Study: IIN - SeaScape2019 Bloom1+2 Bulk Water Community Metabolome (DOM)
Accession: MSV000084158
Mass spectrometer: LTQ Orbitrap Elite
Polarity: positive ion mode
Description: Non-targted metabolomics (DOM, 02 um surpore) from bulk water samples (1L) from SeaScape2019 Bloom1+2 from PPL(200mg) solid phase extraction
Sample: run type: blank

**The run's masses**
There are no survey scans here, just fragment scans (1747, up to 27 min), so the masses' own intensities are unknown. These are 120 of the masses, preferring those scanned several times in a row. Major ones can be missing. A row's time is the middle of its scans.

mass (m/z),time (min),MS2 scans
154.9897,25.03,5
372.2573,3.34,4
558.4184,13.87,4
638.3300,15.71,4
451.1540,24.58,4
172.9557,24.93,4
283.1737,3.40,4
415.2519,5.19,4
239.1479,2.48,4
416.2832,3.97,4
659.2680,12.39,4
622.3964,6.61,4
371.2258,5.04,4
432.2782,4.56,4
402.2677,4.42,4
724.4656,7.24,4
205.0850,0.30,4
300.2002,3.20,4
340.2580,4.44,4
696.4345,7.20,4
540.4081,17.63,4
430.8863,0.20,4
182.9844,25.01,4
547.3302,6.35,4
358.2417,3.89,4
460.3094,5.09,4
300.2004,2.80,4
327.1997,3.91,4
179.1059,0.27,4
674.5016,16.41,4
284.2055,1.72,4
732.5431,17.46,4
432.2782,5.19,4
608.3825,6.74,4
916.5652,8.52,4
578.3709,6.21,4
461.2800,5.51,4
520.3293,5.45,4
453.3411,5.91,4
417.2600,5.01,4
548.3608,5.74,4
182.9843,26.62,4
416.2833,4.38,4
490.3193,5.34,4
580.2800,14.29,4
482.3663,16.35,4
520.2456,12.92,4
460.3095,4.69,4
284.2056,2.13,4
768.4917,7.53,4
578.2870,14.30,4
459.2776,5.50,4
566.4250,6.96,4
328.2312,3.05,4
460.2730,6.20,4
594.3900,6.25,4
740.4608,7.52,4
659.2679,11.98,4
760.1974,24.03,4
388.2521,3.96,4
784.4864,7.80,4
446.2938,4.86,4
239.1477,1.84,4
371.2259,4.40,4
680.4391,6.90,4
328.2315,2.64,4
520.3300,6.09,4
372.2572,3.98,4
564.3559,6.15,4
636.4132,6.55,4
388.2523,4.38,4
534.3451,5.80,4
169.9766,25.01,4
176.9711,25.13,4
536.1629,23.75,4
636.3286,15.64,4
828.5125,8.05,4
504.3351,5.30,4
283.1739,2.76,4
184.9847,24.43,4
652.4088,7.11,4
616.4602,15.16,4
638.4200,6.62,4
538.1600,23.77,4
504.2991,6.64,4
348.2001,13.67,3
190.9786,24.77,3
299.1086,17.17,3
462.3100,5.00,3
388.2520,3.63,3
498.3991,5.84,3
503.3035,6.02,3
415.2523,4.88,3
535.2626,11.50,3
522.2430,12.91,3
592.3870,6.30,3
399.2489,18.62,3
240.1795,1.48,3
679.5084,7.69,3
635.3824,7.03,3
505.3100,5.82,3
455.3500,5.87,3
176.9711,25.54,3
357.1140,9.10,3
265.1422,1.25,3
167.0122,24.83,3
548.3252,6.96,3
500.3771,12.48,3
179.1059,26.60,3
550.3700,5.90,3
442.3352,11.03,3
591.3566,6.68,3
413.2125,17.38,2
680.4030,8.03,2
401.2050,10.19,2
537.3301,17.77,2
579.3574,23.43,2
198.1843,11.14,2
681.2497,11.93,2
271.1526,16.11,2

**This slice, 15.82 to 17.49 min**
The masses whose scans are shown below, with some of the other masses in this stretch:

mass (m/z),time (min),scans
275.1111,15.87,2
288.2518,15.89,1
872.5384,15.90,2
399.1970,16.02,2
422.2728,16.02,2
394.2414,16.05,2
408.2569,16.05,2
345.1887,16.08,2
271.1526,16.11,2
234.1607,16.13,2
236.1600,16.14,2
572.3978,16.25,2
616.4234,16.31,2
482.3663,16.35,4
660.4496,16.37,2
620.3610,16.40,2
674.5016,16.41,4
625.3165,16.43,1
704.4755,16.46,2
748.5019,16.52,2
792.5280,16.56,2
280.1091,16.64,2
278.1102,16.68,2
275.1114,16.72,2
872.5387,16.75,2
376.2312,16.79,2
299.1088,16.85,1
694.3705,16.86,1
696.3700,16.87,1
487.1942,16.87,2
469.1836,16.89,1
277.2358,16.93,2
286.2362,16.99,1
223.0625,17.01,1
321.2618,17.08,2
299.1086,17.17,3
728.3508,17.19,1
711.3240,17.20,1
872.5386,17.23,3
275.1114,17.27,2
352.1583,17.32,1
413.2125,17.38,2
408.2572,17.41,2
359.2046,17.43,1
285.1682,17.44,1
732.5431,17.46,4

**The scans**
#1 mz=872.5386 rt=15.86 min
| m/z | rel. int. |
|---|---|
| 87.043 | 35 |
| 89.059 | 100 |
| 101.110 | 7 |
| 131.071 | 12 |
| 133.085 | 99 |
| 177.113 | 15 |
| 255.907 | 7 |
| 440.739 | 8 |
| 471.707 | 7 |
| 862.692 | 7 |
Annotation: [M+NH4]+ of C38H78O20; a weak lead is OCCOCCOCCOCCOCCOCCOCCOCCOCCOCCOCCOCCOCCOCCOCCOCCOCCOCCOCCO or something close to it. Likely class: Organooxygen compounds.
Structure candidates for C38H78O20 [M+NH4]+, most likely first:
  41% OCCOCCOCCOCCOCCOCCOCCOCCOCCOCCOCCOCCOCCOCCOCCOCCOCCOCCOCCO
  59% something else
Annotated peaks:
  m/z 87.043 C4H7O2+
  m/z 89.059 C4H9O2+
  m/z 133.085 C6H13O3+

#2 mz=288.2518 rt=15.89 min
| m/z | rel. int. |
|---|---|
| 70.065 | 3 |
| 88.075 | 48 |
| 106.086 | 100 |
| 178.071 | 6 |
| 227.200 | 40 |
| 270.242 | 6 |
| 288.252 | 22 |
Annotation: C16H33NO3, seen as [M+H]+. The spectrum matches Lauryl diethanolamide, CCCCCCCCCCCC(=O)N(CCO)CCO (MSI level 2). The spectrum does not place double bonds or branches. Compound class: Lipids and lipid-like molecules / Fatty Acyls.
Annotated peaks:
  m/z 70.065 C4H8N+
  m/z 88.075 C4H10NO+
  m/z 106.086 C4H12NO2+
  m/z 227.200 C14H27O2+
  m/z 270.242 C16H32NO2+
  m/z 288.252 precursor

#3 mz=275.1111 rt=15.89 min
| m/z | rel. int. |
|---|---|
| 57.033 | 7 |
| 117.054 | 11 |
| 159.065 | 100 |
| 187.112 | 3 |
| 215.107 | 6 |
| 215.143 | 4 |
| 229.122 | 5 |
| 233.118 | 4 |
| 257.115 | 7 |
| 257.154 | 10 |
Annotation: Best ion formula, uncertain: C12H19O7+.
Structure candidates for C12H18O7 [M+H]+, most likely first:
  9% 2,3-diacetyloxypropyl 4-oxopentanoate, CC(=O)CCC(=O)OCC(COC(C)=O)OC(C)=O
  8% CC(=O)CCC(=O)OC(COC(C)=O)COC(C)=O (in silico)
  83% something else
Annotated peaks:
  m/z 57.033 C3H5O+
  m/z 117.054 C5H9O3+
  m/z 159.065 C7H11O4+

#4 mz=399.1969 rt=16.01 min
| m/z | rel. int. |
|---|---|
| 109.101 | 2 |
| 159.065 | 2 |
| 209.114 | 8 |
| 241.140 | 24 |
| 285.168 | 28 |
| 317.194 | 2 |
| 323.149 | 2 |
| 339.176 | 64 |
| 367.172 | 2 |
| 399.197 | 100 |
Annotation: Ion C18H32NaO8+, likely [M+Na]+ of C18H32O8; structure open. Likely class: Glycerolipids.
Structure candidates for C18H32O8 [M+Na]+, most likely first:
  9% COC(CCCCCCCC(=O)OC(COC(C)=O)COC(C)=O)OC (in silico)
  6% COC(CCCCCCCC(=O)OCC(COC(C)=O)OC(C)=O)OC (in silico)
  85% something else
Annotated peaks:
  m/z 209.114 C10H18NaO3+
  m/z 241.140 C11H22NaO4+
  m/z 285.168 C15H25O5+
  m/z 339.176 C16H28NaO6+
  m/z 399.197 precursor

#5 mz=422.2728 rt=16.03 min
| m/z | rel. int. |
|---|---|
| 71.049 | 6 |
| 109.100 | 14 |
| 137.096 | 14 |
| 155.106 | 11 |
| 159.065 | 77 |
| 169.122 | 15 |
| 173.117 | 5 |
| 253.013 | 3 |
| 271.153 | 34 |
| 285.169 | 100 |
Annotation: Formula candidates: C20H40NO8+, score 0.81. Under C20H40NO8+: fragment formulas: 173.117 C9H17O3+, 169.122 C10H17O2+, 159.065 C7H11O4+, 155.106 C9H15O2+, 137.096 C9H13O+, 109.100 C8H13+, 71.049 C4H7O+.

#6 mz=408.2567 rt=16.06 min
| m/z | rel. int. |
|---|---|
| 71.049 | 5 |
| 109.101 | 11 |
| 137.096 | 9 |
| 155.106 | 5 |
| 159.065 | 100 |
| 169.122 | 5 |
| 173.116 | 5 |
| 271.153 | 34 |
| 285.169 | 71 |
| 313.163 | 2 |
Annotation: Formula candidates: C19H38NO8+, score 0.37. Small ions: 169.122 C10H17O2+, 159.065 C7H11O4+, 155.106 C9H15O2+, 137.096 C9H13O+, 109.101 C8H13+.

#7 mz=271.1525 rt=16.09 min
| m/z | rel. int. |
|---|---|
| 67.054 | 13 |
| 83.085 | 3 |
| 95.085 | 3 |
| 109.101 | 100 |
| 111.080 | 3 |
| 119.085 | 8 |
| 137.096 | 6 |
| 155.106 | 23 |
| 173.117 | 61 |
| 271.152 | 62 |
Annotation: Ion C14H23O5+, likely [M+H]+ of C14H22O5; structure open. Likely class: Fatty Acyls.
Annotated peaks:
  m/z 67.054 C5H7+
  m/z 109.101 C8H13+
  m/z 119.085 C9H11+
  m/z 137.096 C9H13O+
  m/z 155.106 C9H15O2+
  m/z 173.117 C9H17O3+
  m/z 271.152 precursor

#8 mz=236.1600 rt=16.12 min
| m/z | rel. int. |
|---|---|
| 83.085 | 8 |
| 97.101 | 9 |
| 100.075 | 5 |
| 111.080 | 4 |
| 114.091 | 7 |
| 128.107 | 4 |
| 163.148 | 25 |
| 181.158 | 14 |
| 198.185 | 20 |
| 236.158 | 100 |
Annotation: Small ions: 163.148 C12H19+, 128.107 C7H14NO+, 114.091 C6H12NO+, 111.080 C7H11O+, 100.075 C5H10NO+, 97.101 C7H13+, 83.085 C6H11+.

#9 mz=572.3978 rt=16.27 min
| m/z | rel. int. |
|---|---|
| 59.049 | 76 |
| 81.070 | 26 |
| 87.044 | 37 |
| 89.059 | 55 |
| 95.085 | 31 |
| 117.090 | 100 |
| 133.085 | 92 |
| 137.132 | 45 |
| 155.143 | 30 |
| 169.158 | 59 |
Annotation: Best ion formula, uncertain: C27H58NO11+.
Annotated peaks:
  m/z 59.049 C3H7O+
  m/z 81.070 C6H9+
  m/z 87.044 C4H7O2+
  m/z 89.059 C4H9O2+
  m/z 95.085 C7H11+
  m/z 117.090 C6H13O2+
  m/z 133.085 C6H13O3+
  m/z 137.132 C10H17+
  m/z 155.143 C10H19O+
  m/z 169.158 C11H21O+

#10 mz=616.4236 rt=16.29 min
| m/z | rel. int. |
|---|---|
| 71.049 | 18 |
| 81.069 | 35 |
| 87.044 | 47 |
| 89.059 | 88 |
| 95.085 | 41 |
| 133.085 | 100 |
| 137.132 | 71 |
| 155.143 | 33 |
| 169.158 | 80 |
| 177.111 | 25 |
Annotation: Ion C29H62NO12+, likely [M+NH4]+ of C29H58O12; structure open.
Annotated peaks:
  m/z 71.049 C4H7O+
  m/z 81.069 C6H9+
  m/z 87.044 C4H7O2+
  m/z 89.059 C4H9O2+
  m/z 95.085 C7H11+
  m/z 133.085 C6H13O3+
  m/z 137.132 C10H17+
  m/z 155.143 C10H19O+
  m/z 169.158 C11H21O+
  m/z 177.111 C8H17O4+

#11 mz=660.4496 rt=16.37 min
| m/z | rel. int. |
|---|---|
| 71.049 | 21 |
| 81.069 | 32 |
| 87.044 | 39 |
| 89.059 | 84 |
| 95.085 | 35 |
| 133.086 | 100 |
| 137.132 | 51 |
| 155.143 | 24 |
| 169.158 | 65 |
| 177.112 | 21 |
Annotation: Ion C31H66NO13+, likely [M+NH4]+ of C31H62O13; structure open.
Annotated peaks:
  m/z 71.049 C4H7O+
  m/z 81.069 C6H9+
  m/z 87.044 C4H7O2+
  m/z 89.059 C4H9O2+
  m/z 95.085 C7H11+
  m/z 133.086 C6H13O3+
  m/z 137.132 C10H17+
  m/z 155.143 C10H19O+
  m/z 169.158 C11H21O+
  m/z 177.112 C8H17O4+

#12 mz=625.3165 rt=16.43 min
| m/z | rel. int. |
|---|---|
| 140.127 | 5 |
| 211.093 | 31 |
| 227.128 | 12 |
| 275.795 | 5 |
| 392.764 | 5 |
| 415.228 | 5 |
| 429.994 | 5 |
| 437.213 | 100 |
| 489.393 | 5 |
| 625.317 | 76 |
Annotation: Best ion formula, uncertain: C30H50NaO12+.
Annotated peaks:
  m/z 211.093 C9H16NaO4+
  m/z 227.128 C12H19O4+
  m/z 415.228 C19H36NaO8+
  m/z 437.213 C21H34NaO8+
  m/z 625.317 precursor

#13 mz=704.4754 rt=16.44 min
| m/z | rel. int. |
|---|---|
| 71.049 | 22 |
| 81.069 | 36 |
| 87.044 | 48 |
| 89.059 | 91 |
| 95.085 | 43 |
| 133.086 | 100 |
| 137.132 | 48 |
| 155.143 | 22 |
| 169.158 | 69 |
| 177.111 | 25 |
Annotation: Best ion formula, uncertain: C33H70NO14+.
Annotated peaks:
  m/z 71.049 C4H7O+
  m/z 81.069 C6H9+
  m/z 87.044 C4H7O2+
  m/z 89.059 C4H9O2+
  m/z 95.085 C7H11+
  m/z 133.086 C6H13O3+
  m/z 137.132 C10H17+
  m/z 155.143 C10H19O+
  m/z 169.158 C11H21O+
  m/z 177.111 C8H17O4+

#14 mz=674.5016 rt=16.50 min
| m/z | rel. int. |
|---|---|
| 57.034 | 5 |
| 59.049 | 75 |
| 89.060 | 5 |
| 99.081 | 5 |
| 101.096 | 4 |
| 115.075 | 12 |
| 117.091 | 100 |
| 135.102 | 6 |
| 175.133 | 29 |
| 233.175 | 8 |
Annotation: PPG (11), CC(O)COC(C)COC(C)COC(C)COC(C)COC(C)COC(C)COC(C)COC(C)COC(C)COC(C)CO; C33H68O12, [M+NH4]+. No standard was run. Likely class: Organooxygen compounds.
Structure candidates for C33H68O12 [M+NH4]+, most likely first:
  92% PPG (11), CC(O)COC(C)COC(C)COC(C)COC(C)COC(C)COC(C)COC(C)COC(C)COC(C)COC(C)CO
  8% something else
Annotated peaks:
  m/z 57.034 C3H5O+
  m/z 59.049 C3H7O+
  m/z 89.060 C4H9O2+ from *COC(C)CO
  m/z 99.081 C6H11O+
  m/z 115.075 C6H11O2+
  m/z 117.091 C6H13O2+
  m/z 135.102 C6H15O3+
  m/z 175.133 C9H19O3+
  m/z 233.175 C12H25O4+

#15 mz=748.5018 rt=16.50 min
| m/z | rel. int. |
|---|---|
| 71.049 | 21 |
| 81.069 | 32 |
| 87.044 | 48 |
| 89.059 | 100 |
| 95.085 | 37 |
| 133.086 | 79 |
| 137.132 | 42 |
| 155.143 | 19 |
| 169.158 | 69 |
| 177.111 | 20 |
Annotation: Formula candidates: C35H74NO15+, score 0.37. Small ions: 169.158 C11H21O+, 155.143 C10H19O+, 137.132 C10H17+, 133.086 C6H13O3+, 95.085 C7H11+, 89.059 C4H9O2+, 87.044 C4H7O2+, 81.069 C6H9+, 71.049 C4H7O+. Possible markers: 133.086 (polyethylene glycol unit), 89.059 (polyethylene glycol unit).

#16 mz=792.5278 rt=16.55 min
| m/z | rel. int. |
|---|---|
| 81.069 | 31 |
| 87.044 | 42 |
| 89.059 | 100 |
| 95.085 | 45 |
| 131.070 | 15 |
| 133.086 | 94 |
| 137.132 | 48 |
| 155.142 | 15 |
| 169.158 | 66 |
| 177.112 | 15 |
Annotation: Small ions: 169.158 C11H21O+, 155.142 C10H19O+, 137.132 C10H17+, 133.086 C6H13O3+, 131.070 C6H11O3+, 95.085 C7H11+, 89.059 C4H9O2+, 87.044 C4H7O2+, 81.069 C6H9+. Possible markers: 133.086 (polyethylene glycol unit), 89.059 (polyethylene glycol unit).

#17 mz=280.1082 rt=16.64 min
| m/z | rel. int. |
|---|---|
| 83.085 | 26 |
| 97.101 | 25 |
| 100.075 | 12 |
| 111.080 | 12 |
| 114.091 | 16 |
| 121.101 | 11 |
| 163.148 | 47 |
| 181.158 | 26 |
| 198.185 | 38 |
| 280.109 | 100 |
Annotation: Small ions: 163.148 C12H19+, 121.101 C9H13+, 114.091 C6H12NO+, 111.080 C7H11O+, 100.075 C5H10NO+, 97.101 C7H13+, 83.085 C6H11+.

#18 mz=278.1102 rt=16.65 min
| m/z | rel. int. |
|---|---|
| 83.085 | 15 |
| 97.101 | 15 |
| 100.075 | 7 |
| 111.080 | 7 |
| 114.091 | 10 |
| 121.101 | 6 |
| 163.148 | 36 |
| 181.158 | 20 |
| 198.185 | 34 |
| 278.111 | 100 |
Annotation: Ion C12H25BrNO+, likely [M+H]+ of C12H24BrNO; structure open.
Structure candidates for C12H24BrNO [M+H]+, most likely first:
  37% 12-bromododecanamide, NC(=O)CCCCCCCCCCCBr
  63% something else
Annotated peaks:
  m/z 83.085 C6H11+
  m/z 97.101 C7H13+
  m/z 100.075 C5H10NO+
  m/z 111.080 C7H11O+
  m/z 114.091 C6H12NO+
  m/z 121.101 C9H13+
  m/z 198.185 C12H24NO+
  m/z 278.111 precursor

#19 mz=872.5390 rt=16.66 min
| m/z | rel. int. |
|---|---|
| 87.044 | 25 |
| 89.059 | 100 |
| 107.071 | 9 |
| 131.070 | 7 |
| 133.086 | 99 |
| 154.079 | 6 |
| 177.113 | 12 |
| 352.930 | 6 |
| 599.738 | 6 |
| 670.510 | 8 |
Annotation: Small ions: 133.086 C6H13O3+, 131.070 C6H11O3+, 89.059 C4H9O2+, 87.044 C4H7O2+. Possible markers: 133.086 (polyethylene glycol unit), 89.059 (polyethylene glycol unit).

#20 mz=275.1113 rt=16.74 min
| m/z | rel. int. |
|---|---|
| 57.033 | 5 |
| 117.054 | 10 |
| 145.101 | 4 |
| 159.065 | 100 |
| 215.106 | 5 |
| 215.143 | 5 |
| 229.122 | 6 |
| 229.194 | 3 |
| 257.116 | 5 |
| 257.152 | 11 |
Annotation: Best ion formula, uncertain: C12H19O7+.
Structure candidates for C12H18O7 [M+H]+, most likely first:
  9% 2,3-diacetyloxypropyl 4-oxopentanoate, CC(=O)CCC(=O)OCC(COC(C)=O)OC(C)=O
  8% CC(=O)CCC(=O)OC(COC(C)=O)COC(C)=O (in silico)
  83% something else
Annotated peaks:
  m/z 57.033 C3H5O+
  m/z 117.054 C5H9O3+
  m/z 159.065 C7H11O4+

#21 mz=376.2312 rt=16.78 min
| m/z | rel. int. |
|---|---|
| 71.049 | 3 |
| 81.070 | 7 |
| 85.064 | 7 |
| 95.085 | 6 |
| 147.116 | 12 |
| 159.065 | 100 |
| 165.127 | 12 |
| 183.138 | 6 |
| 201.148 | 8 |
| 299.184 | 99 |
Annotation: Best ion formula, uncertain: C18H34NO7+.
Annotated peaks:
  m/z 81.070 C6H9+
  m/z 85.064 C5H9O+
  m/z 95.085 C7H11+
  m/z 147.116 C11H15+
  m/z 159.065 C7H11O4+
  m/z 165.127 C11H17O+
  m/z 183.138 C11H19O2+
  m/z 201.148 C11H21O3+
  m/z 299.184 C16H27O5+

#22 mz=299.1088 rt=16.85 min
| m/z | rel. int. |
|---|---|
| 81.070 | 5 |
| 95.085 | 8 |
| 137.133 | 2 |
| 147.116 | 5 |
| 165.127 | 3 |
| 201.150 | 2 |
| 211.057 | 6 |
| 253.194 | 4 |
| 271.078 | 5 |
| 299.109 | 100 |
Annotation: Best ion formula, uncertain: C12H20NaO7+.
Structure candidates for C12H20O7 [M+Na]+, most likely first:
  35% Triethyl citrate, CCOC(=O)CC(O)(CC(=O)OCC)C(=O)OCC
  65% something else
Annotated peaks:
  m/z 81.070 C6H9+
  m/z 95.085 C7H11+
  m/z 137.133 C10H17+
  m/z 147.116 C11H15+
  m/z 211.057 C8H12NaO5+
  m/z 271.078 C10H16NaO7+
  m/z 299.109 precursor

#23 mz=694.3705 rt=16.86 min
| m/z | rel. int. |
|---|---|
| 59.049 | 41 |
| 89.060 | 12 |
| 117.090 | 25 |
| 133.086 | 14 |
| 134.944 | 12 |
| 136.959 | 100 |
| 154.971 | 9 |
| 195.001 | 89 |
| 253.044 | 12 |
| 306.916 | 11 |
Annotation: Small ions: 133.086 C6H13O3+, 89.060 C4H9O2+, 59.049 C3H7O+.

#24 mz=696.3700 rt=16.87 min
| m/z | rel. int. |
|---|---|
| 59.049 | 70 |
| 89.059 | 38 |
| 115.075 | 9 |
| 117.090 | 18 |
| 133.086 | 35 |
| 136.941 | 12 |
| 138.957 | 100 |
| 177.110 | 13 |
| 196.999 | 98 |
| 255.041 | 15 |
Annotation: Small ions: 133.086 C6H13O3+, 115.075 C6H11O2+, 89.059 C4H9O2+, 59.049 C3H7O+. Possible markers: 133.086 (polyethylene glycol unit), 89.059 (polyethylene glycol unit).

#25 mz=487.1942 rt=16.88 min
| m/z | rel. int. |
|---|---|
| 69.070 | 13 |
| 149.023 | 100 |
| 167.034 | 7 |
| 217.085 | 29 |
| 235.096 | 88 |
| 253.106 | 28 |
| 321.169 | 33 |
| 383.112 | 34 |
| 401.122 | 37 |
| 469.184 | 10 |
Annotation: The ion is C26H31O9+.
Annotated peaks:
  m/z 69.070 C5H9+
  m/z 149.023 C8H5O3+
  m/z 167.034 C8H7O4+
  m/z 217.085 C13H13O3+
  m/z 235.096 C13H15O4+
  m/z 253.106 C13H17O5+
  m/z 321.169 C18H25O5+
  m/z 383.112 C21H19O7+
  m/z 401.122 C21H21O8+
  m/z 469.184 C26H29O8+

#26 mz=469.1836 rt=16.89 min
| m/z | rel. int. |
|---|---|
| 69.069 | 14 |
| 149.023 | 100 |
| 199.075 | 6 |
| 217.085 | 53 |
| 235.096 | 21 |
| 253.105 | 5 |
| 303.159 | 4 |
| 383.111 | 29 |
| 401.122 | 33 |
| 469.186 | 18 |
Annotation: Best ion formula, uncertain: C26H29O8+.
Annotated peaks:
  m/z 69.069 C5H9+
  m/z 149.023 C8H5O3+
  m/z 199.075 C13H11O2+
  m/z 217.085 C13H13O3+
  m/z 235.096 C13H15O4+
  m/z 303.159 C18H23O4+
  m/z 383.111 C21H19O7+
  m/z 401.122 C21H21O8+
  m/z 469.186 precursor

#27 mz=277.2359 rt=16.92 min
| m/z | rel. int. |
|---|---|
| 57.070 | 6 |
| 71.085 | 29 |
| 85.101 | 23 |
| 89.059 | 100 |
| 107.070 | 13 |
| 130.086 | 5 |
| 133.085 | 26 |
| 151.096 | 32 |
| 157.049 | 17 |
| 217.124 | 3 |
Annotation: [M+H]+ of C15H32O4; best candidate, uncertain: 2-[2-(2-nonoxyethoxy)ethoxy]ethanol, CCCCCCCCCOCCOCCOCCO. Likely class: Organooxygen compounds.
Structure candidates for C15H32O4 [M+H]+, most likely first:
  62% 2-[2-(2-nonoxyethoxy)ethoxy]ethanol, CCCCCCCCCOCCOCCOCCO
  38% something else
Annotated peaks:
  m/z 57.070 C4H9+
  m/z 71.085 C5H11+
  m/z 85.101 C6H13+
  m/z 107.070 C4H11O3+
  m/z 151.096 C6H15O4+

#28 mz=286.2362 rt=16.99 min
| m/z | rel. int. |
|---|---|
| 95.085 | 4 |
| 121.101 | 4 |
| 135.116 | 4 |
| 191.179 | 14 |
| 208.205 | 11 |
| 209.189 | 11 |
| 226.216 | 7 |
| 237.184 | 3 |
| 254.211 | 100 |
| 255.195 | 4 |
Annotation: Ion C16H32NO3+, likely [M+H]+ of C16H31NO3; structure open.
Annotated peaks:
  m/z 95.085 C7H11+
  m/z 191.179 C14H23+
  m/z 208.205 C14H26N+
  m/z 209.189 C14H25O+
  m/z 226.216 C14H28NO+
  m/z 254.211 C15H28NO2+

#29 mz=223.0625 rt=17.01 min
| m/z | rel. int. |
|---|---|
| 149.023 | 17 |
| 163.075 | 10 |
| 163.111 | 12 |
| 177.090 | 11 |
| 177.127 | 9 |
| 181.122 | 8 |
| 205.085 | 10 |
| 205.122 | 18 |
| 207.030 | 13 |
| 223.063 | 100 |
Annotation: Not annotated.

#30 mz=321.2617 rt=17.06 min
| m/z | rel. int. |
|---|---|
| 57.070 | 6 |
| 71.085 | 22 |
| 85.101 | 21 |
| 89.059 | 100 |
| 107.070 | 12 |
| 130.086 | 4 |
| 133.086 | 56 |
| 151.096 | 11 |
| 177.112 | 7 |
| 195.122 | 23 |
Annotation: Ion C17H37O5+, likely [M+H]+ of C17H36O5; structure open. Likely class: Organooxygen compounds.
Structure candidates for C17H36O5 [M+H]+, most likely first:
  49% 2-[2-[2-(2-nonoxyethoxy)ethoxy]ethoxy]ethanol, CCCCCCCCCOCCOCCOCCOCCO
  4% 2-[2-[2-[2-(7-methyloctoxy)ethoxy]ethoxy]ethoxy]ethanol, CC(C)CCCCCCOCCOCCOCCOCCO
  4% 2-[2-[2-[2-(2-methyloctoxy)ethoxy]ethoxy]ethoxy]ethanol, CCCCCCC(C)COCCOCCOCCOCCO
  4% 2-[2-[2-[2-(3-methyloctoxy)ethoxy]ethoxy]ethoxy]ethanol, CCCCCC(C)CCOCCOCCOCCOCCO
  3% 2-[2-[2-[2-(6-methyloctoxy)ethoxy]ethoxy]ethoxy]ethanol, CCC(C)CCCCCOCCOCCOCCOCCO
  36% something else
Annotated peaks:
  m/z 57.070 C4H9+
  m/z 71.085 C5H11+
  m/z 85.101 C6H13+
  m/z 107.070 C4H11O3+
  m/z 151.096 C6H15O4+
  m/z 195.122 C8H19O5+

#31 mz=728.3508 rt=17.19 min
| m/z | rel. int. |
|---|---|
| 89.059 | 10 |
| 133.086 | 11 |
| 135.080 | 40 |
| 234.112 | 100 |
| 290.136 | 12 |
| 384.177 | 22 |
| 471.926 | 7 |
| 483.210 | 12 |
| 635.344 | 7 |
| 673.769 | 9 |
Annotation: Ion C41H50N3O9+, likely [M+NH4]+ of C41H46N2O9; structure open.
Structure candidates for C41H46N2O9 [M+NH4]+, most likely first:
  17% CC(C)(c1ccc(OCC(O)COc2ccc(C(C)(C)c3ccc(OCC4CNC(=O)O4)cc3)cc2)cc1)c1ccc(OCC2CNC(=O)O2)cc1 (in silico)
  83% something else
Annotated peaks:
  m/z 135.080 C9H11O+
  m/z 234.112 C13H16NO3+
  m/z 384.177 C19H28O8+•
  m/z 483.210 C26H31N2O7+
  m/z 635.344 C40H47N2O5+

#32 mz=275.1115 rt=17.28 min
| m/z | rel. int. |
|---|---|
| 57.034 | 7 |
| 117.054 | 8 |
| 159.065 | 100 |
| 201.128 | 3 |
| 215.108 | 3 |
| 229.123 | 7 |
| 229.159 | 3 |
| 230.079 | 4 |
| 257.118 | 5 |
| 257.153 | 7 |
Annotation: Best ion formula, uncertain: C12H19O7+. Possibly formed in the source.
Annotated peaks:
  m/z 57.034 C3H5O+
  m/z 117.054 C5H9O3+
  m/z 159.065 C7H11O4+

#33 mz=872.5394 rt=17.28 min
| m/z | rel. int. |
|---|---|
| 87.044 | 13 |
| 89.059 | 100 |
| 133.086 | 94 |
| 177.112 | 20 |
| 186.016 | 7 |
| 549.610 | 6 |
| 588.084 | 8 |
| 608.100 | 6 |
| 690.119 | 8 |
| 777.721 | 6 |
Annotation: Small ions: 133.086 C6H13O3+, 89.059 C4H9O2+, 87.044 C4H7O2+. Possible markers: 133.086 (polyethylene glycol unit), 89.059 (polyethylene glycol unit).

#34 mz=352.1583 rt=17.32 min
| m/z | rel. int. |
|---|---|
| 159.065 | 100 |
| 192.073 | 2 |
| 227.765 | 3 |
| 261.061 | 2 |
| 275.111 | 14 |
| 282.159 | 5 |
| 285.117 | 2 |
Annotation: Ion C14H26NO9+, likely [M+NH4]+ of C14H22O9; structure open.
Structure candidates for C14H22O9 [M+NH4]+, most likely first:
  45% [2-acetyloxy-3-(2,3-diacetyloxypropoxy)propyl] acetate, CC(=O)OCC(COCC(COC(C)=O)OC(C)=O)OC(C)=O
  13% CC(=O)OCC(COC(C)=O)OC(COC(C)=O)COC(C)=O
  9% CC(=O)OCC(COC(C)=O)OCC(COC(C)=O)OC(C)=O
  33% something else
Annotated peaks:
  m/z 159.065 C7H11O4+
  m/z 275.111 C12H19O7+

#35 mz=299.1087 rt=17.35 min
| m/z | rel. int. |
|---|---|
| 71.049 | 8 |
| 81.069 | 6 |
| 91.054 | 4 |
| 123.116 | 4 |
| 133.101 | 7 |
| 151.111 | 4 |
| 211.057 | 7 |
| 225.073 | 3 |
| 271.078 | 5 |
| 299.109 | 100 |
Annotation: [M+Na]+ of C12H20O7; best candidate, uncertain: Triethyl citrate, CCOC(=O)CC(O)(CC(=O)OCC)C(=O)OCC. Likely class: Carboxylic acids and derivatives. A better scan would help confirm this.
Structure candidates for C12H20O7 [M+Na]+, most likely first:
  64% Triethyl citrate, CCOC(=O)CC(O)(CC(=O)OCC)C(=O)OCC
  36% something else
Annotated peaks:
  m/z 71.049 C4H7O+
  m/z 81.069 C6H9+
  m/z 91.054 C7H7+
  m/z 123.116 C9H15+
  m/z 133.101 C10H13+
  m/z 151.111 C10H15O+
  m/z 211.057 C8H12NaO5+
  m/z 225.073 C9H14NaO5+
  m/z 271.078 C10H16NaO7+
  m/z 299.109 precursor

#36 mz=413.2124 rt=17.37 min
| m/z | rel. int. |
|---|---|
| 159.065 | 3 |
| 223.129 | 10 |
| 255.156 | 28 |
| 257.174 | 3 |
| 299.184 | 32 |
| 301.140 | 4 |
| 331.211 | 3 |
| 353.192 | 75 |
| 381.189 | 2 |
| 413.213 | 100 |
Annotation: Ion C19H34NaO8+, likely [M+Na]+ of C19H34O8; structure open.
Structure candidates for C19H34O8 [M+Na]+, most likely first:
  16% COC(CCCCCCCCC(=O)OC(COC(C)=O)COC(C)=O)OC (in silico)
  3% COC(CCCCCCCCC(=O)OCC(COC(C)=O)OC(C)=O)OC (in silico)
  81% something else
Annotated peaks:
  m/z 223.129 C11H20NaO3+
  m/z 255.156 C12H24NaO4+
  m/z 257.174 C14H25O4+
  m/z 299.184 C16H27O5+
  m/z 353.192 C17H30NaO6+
  m/z 413.213 precursor

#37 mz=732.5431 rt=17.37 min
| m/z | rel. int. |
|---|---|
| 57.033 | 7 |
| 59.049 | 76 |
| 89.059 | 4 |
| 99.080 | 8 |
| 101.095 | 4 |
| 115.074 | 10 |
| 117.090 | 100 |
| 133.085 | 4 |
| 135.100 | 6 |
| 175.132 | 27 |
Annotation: PPG (12), CC(O)COC(C)COC(C)COC(C)COC(C)COC(C)COC(C)COC(C)COC(C)COC(C)COC(C)COC(C)CO; C36H74O13, [M+NH4]+. No standard was run. Likely class: Organooxygen compounds.
Structure candidates for C36H74O13 [M+NH4]+, most likely first:
  92% PPG (12), CC(O)COC(C)COC(C)COC(C)COC(C)COC(C)COC(C)COC(C)COC(C)COC(C)COC(C)COC(C)CO
  8% something else
Annotated peaks:
  m/z 57.033 C3H5O+
  m/z 59.049 C3H7O+
  m/z 89.059 C4H9O2+ from *COC(C)CO
  m/z 99.080 C6H11O+
  m/z 101.095 C6H13O+
  m/z 115.074 C6H11O2+
  m/z 117.090 C6H13O2+
  m/z 133.085 C6H13O3+
  m/z 135.100 C6H15O3+
  m/z 175.132 C9H19O3+

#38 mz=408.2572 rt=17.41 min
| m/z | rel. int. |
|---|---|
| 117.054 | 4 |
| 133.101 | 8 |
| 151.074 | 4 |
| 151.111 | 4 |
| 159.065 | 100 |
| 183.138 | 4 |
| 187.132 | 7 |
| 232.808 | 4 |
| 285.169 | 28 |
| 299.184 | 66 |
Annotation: Appears at about the same time as scan 36, and together they fit one molecule, C19H34O8, as [M+Na]+ there and [M+NH4]+ here. So this ion is probably C19H38NO8+.
Annotated peaks:
  m/z 133.101 C10H13+
  m/z 151.111 C10H15O+
  m/z 159.065 C7H11O4+
  m/z 187.132 C10H19O3+
  m/z 299.184 C16H27O5+

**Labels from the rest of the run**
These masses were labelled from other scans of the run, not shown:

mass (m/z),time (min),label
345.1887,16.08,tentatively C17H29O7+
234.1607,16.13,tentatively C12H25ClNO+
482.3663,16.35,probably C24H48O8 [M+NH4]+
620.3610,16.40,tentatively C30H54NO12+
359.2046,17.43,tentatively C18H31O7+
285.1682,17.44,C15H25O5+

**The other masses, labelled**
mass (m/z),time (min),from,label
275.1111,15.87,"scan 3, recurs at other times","tentatively C12H19O7+ (perhaps background, or a peak's tail)"
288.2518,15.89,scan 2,"putatively Lauryl diethanolamide or an isomer, C16H33NO3 [M+H]+, usually a lab contaminant"
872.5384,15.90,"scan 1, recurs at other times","tentatively OCCOCCOCCOCCOCCOCCOCCOCCOCCOCCOCCOCCOCCOCCOCCOCCOCCOCCOCCO or an isomer, C38H78O20 [M+NH4]+, usually a lab contaminant (perhaps background, or a peak's tail)"
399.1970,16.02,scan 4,probably C18H32O8 [M+Na]+
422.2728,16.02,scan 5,unknown
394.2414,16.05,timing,probably [M+NH4]+ of the molecule that gives 399.1970 (C18H32O8)
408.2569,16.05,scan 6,unknown
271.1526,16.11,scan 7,probably C14H22O5 [M+H]+
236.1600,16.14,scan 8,unknown
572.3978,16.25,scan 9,"tentatively C27H58NO11+, in a PEG-type series, so probably a contaminant"
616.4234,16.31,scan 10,"probably C29H58O12 [M+NH4]+, in a PEG-type series, so probably a contaminant"
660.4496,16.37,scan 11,"probably C31H62O13 [M+NH4]+, in a PEG-type series, so probably a contaminant"
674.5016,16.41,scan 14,"PPG (11), C33H68O12 [M+NH4]+, usually a lab contaminant"
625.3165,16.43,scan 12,tentatively C30H50NaO12+
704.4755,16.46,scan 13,"tentatively C33H70NO14+, in a PEG-type series, so probably a contaminant"
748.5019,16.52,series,"likely an ethoxylated polymer, in a series with steps of C2H4O"
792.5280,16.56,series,"likely an ethoxylated polymer, in a series with steps of C2H4O"
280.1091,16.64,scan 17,unknown
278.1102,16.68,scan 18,probably C12H24BrNO [M+H]+
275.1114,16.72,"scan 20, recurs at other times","tentatively C12H19O7+ (perhaps background, or a peak's tail)"
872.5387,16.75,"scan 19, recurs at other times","unknown (perhaps background, or a peak's tail)"
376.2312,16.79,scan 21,tentatively C18H34NO7+
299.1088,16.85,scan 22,tentatively C12H20NaO7+
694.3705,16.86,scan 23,unknown
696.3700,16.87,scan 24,unknown
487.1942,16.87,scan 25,C26H31O9+
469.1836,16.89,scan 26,tentatively C26H29O8+
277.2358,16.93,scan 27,"tentatively 2-[2-(2-nonoxyethoxy)ethoxy]ethanol, C15H32O4 [M+H]+, usually a lab contaminant"
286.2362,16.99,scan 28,probably C16H31NO3 [M+H]+
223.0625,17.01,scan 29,unknown
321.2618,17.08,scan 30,probably C17H36O5 [M+H]+
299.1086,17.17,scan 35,"tentatively Triethyl citrate, C12H20O7 [M+Na]+, usually a lab contaminant"
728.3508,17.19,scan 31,probably C41H46N2O9 [M+NH4]+
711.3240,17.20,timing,probably [M+H]+ of the molecule that gives 728.3508 (C41H46N2O9)
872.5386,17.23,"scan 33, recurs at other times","unknown (perhaps background, or a peak's tail)"
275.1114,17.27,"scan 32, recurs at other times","tentatively C12H19O7+ (perhaps background, or a peak's tail)"
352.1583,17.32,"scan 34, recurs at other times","probably C14H22O9 [M+NH4]+ (perhaps background, or a peak's tail)"
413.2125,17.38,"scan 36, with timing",probably [M+Na]+ of the molecule that gives 408.2572 (C19H34O8)
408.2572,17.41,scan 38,probably C19H34O8 [M+NH4]+
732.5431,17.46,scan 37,"PPG (12), C36H74O13 [M+NH4]+, usually a lab contaminant"

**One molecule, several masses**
- At 16.02 min, 2 masses probably come from one molecule, C18H32O8: 399.1970 [M+Na]+ and 394.2414 [M+NH4]+.
- At 17.19 min, 2 masses probably come from one molecule, C41H46N2O9: 728.3508 [M+NH4]+ and 711.3240 [M+H]+.
- At 17.41 min, 2 masses probably come from one molecule, C19H34O8: 408.2572 [M+NH4]+ and 413.2125 [M+Na]+.